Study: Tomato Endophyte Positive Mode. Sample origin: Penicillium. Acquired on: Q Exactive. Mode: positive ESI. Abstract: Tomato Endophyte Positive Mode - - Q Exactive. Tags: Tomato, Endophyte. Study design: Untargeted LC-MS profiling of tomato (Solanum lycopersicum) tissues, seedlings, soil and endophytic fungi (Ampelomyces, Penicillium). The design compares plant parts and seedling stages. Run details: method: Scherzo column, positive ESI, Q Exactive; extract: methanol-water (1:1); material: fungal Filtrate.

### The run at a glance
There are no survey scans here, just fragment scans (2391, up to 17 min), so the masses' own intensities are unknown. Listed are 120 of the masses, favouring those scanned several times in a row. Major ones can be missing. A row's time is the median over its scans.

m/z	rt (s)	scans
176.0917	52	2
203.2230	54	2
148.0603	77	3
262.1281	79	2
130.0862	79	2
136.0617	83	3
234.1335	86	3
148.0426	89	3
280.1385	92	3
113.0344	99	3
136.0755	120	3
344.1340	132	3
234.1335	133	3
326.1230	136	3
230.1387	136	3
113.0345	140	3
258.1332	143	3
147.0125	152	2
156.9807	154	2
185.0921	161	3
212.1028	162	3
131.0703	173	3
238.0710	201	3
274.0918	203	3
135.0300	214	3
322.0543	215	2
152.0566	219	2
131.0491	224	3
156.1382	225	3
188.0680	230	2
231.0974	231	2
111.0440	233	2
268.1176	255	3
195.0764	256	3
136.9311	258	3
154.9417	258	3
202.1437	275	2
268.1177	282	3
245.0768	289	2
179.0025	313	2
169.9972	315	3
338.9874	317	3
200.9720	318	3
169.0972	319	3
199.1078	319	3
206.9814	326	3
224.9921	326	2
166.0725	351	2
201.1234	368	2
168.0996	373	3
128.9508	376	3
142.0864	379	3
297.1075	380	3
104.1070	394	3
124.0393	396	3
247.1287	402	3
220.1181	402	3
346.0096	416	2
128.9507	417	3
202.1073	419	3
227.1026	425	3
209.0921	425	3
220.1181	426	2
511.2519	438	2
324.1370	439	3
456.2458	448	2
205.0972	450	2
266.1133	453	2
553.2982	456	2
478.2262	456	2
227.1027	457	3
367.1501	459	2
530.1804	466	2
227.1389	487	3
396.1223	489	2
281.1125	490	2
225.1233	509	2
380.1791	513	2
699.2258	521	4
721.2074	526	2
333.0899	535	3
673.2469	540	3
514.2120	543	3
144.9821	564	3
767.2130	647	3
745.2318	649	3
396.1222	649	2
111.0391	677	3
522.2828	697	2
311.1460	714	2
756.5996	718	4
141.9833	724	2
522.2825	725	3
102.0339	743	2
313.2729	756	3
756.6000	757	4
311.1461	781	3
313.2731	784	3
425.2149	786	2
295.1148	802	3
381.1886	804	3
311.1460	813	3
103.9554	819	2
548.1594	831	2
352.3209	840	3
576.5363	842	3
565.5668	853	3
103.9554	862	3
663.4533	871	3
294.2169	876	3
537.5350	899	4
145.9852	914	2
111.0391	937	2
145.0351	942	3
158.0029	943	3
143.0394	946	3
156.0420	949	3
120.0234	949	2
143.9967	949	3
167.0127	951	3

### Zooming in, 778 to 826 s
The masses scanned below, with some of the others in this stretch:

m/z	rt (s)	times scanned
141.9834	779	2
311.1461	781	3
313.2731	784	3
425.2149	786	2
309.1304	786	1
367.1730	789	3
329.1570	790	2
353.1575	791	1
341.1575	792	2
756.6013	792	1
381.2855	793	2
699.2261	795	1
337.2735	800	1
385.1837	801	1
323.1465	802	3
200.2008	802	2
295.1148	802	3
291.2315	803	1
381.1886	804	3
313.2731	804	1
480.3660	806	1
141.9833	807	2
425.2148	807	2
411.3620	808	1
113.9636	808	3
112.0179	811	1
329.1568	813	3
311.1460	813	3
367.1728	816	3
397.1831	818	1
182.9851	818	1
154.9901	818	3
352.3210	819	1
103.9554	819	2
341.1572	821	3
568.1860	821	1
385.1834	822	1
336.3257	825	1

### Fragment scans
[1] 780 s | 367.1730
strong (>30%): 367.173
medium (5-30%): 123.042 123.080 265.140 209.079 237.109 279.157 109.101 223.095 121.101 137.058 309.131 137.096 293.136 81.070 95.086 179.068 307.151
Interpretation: Fragment formulas: 209.079 C9H14NaO4+, 123.080 C8H11O+, 123.042 C5H8NaO2+. C17H28NaO7+; most likely C17H28O7 as [M+Na]+. No structure assigned.

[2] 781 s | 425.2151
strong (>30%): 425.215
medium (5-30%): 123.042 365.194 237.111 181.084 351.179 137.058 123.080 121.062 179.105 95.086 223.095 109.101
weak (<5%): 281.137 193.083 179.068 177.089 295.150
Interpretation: Assigned product ions: 365.194 C18H30NaO6+, 237.111 C13H17O4+, 123.042 C5H8NaO2+. C20H34NaO8+; most likely C20H34O8 as [M+Na]+. No structure assigned.

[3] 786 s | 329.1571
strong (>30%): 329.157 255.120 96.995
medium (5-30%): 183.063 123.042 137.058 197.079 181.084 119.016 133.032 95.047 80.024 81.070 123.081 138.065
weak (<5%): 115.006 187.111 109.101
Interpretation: Ion formula probably C14H26NaO7+. This ion alone may not settle the call.

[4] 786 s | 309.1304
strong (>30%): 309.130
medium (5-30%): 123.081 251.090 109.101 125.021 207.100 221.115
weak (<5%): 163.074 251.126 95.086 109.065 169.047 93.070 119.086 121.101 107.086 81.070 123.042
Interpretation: Ion formula probably C14H22NaO6+. The call may need more than this one scan.

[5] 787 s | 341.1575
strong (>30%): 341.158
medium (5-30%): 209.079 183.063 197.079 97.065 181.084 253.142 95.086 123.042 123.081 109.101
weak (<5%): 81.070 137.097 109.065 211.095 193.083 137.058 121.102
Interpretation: Ion formula probably C15H26NaO7+.

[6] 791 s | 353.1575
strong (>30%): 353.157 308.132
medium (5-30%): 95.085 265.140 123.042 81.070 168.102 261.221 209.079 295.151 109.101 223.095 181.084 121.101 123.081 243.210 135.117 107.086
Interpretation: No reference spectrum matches. Formula: undetermined. Small ions: 123.081 C8H11O+, 121.101 C9H13+, 109.101 C8H13+, 95.085 C7H11+, 81.070 C6H9+.

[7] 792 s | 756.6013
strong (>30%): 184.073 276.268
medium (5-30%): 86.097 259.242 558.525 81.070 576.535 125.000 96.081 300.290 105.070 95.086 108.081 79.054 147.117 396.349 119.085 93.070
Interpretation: Tentatively the lipid SM 37:4;O2 (C42H79N2O6P, [M+NH4]+).

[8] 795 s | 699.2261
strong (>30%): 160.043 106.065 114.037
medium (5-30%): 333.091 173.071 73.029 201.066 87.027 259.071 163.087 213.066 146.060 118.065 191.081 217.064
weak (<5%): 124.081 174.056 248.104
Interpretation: [M+H]+ of C32H38N6O8S2; a weak lead is CC1(C)SC(C(NC(=O)C(N)c2ccccc2)C(=O)NC(C(=O)NC2C(=O)N3C2SC(C)(C)C3C(=O)O)c2ccccc2)NC1C(=O)O or something close to it. Class: Peptidomimetics.
Possible structures (probability):
- CC1(C)SC(C(NC(=O)C(N)c2ccccc2)C(=O)NC(C(=O)NC2C(=O)N3C2SC(C)(C)C3C(=O)O)c2ccccc2)NC1C(=O)O as [M+H]+, p=0.33
- Ampicillin, CC1(C)SC2C(NC(=O)C(N)c3ccccc3)C(=O)N2C1C(=O)O as [2M+H]+, p=0.15
- something else, p=0.52

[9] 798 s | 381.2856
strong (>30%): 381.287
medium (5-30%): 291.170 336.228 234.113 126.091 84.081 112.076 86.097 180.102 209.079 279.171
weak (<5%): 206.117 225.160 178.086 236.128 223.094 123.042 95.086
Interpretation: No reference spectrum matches. Formula candidates: C20H37N4O3+ 0.14. Losses from the precursor: C2H7N to 336.228. Small ions: 126.091 C7H12NO+, 112.076 C6H10NO+, 95.086 C7H11+, 86.097 C5H12N+, 84.081 C5H10N+. Commonly read as 86.097 (leucine or isoleucine immonium), 84.081 (lysine or pipecolate immonium), though other structures fit.

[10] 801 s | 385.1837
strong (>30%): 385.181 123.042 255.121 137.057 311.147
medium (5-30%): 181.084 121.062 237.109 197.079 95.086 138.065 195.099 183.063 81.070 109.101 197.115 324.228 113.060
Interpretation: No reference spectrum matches. Formula: undetermined. Small ions: 113.060 C6H9O2+, 109.101 C8H13+, 95.086 C7H11+, 81.070 C6H9+.

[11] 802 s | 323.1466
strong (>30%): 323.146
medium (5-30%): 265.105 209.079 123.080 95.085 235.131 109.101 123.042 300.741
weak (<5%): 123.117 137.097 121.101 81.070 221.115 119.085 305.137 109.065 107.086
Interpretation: C15H24NaO6+; most likely C15H24O6 as [M+Na]+. No structure assigned.

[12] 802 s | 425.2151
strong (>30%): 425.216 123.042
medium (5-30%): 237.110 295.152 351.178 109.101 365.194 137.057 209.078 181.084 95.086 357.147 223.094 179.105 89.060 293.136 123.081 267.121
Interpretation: C20H34NaO8+; most likely C20H34O8 as [M+Na]+. No structure assigned.

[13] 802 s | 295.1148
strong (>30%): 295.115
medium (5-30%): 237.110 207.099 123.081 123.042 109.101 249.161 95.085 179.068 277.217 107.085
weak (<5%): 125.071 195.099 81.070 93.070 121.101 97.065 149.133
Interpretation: Ion formula probably C13H20NaO6+.

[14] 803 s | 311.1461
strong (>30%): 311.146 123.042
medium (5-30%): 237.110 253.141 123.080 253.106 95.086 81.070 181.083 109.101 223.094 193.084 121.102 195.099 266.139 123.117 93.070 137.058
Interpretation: Assigned ions: 253.141 C12H22NaO4+, 237.110 C11H18NaO4+, 123.042 C5H8NaO2+. C14H24NaO6+; most likely C14H24O6 as [M+Na]+. No structure assigned.

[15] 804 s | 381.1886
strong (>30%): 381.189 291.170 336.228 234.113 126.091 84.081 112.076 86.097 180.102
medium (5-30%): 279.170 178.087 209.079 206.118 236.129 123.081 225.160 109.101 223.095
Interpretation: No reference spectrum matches. Formula: undetermined. Small ions: 126.091 C7H12NO+, 123.081 C8H11O+, 112.076 C6H10NO+, 86.097 C5H12N+, 84.081 C5H10N+. Commonly read as 86.097 (leucine or isoleucine immonium), 84.081 (lysine or pipecolate immonium), though other structures fit.

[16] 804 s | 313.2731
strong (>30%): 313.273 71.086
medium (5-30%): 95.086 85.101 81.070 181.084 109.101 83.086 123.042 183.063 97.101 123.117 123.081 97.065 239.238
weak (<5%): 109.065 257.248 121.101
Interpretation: Likely the lipid MG 16:0 (C19H38O4, [M+H-H2O]+).

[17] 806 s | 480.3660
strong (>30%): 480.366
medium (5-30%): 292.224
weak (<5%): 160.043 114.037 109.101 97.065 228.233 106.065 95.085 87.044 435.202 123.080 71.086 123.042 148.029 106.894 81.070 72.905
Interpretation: Ion formula probably C26H51NNaO5+. This scan alone may not settle the call.

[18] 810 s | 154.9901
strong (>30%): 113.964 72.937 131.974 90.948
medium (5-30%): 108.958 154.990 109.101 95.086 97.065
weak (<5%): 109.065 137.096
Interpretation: Reads as inorganic or metal-containing ion.

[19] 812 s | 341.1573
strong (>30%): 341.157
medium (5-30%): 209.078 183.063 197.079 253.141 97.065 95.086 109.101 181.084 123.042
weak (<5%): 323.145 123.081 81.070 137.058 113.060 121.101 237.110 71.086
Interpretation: Ion formula probably C15H26NaO7+.

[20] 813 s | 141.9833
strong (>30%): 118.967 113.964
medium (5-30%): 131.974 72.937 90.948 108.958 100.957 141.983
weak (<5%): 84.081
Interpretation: Reads as inorganic or metal-containing ion.

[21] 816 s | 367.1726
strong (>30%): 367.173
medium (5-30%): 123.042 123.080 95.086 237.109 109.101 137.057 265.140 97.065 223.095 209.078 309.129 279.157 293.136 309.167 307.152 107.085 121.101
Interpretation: C17H28NaO7+; most likely C17H28O7 as [M+Na]+. No structure assigned.

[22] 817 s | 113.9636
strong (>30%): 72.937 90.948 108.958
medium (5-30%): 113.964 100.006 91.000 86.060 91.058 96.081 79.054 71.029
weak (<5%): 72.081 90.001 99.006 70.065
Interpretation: Likely iron adduct ion: FeC2H4NO+.

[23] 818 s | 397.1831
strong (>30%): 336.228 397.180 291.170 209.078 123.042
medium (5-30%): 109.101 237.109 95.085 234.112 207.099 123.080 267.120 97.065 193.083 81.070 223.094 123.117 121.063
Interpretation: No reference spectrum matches. Formula: undetermined. Small ions: 123.080 C8H11O+, 109.101 C8H13+, 97.065 C6H9O+, 95.085 C7H11+, 81.070 C6H9+.

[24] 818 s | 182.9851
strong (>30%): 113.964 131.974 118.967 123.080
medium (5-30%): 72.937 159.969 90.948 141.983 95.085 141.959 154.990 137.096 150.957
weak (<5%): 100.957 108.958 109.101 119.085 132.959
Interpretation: Reads as inorganic or metal-containing ion.

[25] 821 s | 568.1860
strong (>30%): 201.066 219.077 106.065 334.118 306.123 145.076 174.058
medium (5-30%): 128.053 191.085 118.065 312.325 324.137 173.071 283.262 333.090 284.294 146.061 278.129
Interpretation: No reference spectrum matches. Formula candidates: C27H30N5O7S+ 0.09. Small ions: 145.076 C9H9N2+, 118.065 C8H8N+, 106.065 C7H8N+.

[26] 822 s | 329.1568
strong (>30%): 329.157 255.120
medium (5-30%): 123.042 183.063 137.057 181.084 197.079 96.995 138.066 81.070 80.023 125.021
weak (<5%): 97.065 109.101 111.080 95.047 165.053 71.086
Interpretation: C14H26NaO7+; most likely C14H26O7 as [M+Na]+. No structure assigned.

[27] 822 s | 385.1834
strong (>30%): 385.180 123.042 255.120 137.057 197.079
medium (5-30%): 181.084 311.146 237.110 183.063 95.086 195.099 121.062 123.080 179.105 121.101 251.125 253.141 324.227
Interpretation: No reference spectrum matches. Formula candidates: C17H30NaO8+ 0.30. Losses from the precursor: C5H8O4 to 253.141. Small ions: 121.101 C9H13+, 95.086 C7H11+.

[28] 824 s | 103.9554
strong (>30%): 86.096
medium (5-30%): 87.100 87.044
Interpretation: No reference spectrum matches. Formula: undetermined.

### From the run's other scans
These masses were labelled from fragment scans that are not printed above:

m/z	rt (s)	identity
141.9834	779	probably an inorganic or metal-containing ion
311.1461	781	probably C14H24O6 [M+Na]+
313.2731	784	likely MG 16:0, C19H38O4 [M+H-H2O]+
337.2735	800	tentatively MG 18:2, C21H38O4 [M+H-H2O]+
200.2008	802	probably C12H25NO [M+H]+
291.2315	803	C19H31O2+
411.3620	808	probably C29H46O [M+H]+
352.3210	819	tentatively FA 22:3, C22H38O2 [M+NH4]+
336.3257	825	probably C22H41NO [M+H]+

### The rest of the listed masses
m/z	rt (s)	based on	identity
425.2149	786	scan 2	probably C20H34O8 [M+Na]+
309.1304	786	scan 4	tentatively C14H22NaO6+
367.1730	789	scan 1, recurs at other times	probably C17H28O7 [M+Na]+ (perhaps background, or a peak's tail)
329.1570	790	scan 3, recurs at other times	tentatively C14H26NaO7+ (perhaps background, or a peak's tail)
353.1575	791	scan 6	not assigned
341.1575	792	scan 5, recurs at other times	tentatively C15H26NaO7+ (perhaps background, or a peak's tail)
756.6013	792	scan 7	tentatively SM 37:4;O2, C42H79N2O6P [M+NH4]+
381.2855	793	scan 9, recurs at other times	not assigned (perhaps background, or a peak's tail)
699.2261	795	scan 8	tentatively CC1(C)SC(C(NC(=O)C(N)c2ccccc2)C(=O)NC(C(=O)NC2C(=O)N3C2SC(C)(C)C3C(=O)O)c2ccccc2)NC1C(=O)O or an isomer, C32H38N6O8S2 [M+H]+
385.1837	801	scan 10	not assigned
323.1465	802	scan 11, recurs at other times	probably C15H24O6 [M+Na]+ (perhaps background, or a peak's tail)
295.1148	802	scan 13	tentatively C13H20NaO6+
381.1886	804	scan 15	not assigned
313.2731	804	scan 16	likely MG 16:0, C19H38O4 [M+H-H2O]+
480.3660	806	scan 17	tentatively C26H51NNaO5+
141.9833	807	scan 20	probably an inorganic or metal-containing ion
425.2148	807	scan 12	probably C20H34O8 [M+Na]+
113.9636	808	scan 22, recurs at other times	probably an iron adduct ion (perhaps background, or a peak's tail)
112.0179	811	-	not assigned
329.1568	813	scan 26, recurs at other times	probably C14H26O7 [M+Na]+ (perhaps background, or a peak's tail)
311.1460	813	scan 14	probably C14H24O6 [M+Na]+
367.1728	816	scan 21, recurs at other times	probably C17H28O7 [M+Na]+ (perhaps background, or a peak's tail)
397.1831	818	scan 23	not assigned
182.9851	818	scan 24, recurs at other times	probably an inorganic or metal-containing ion (perhaps background, or a peak's tail)
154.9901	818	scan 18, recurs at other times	probably an inorganic or metal-containing ion (perhaps background, or a peak's tail)
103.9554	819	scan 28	not assigned
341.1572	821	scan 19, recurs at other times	tentatively C15H26NaO7+ (perhaps background, or a peak's tail)
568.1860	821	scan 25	not assigned
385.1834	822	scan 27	not assigned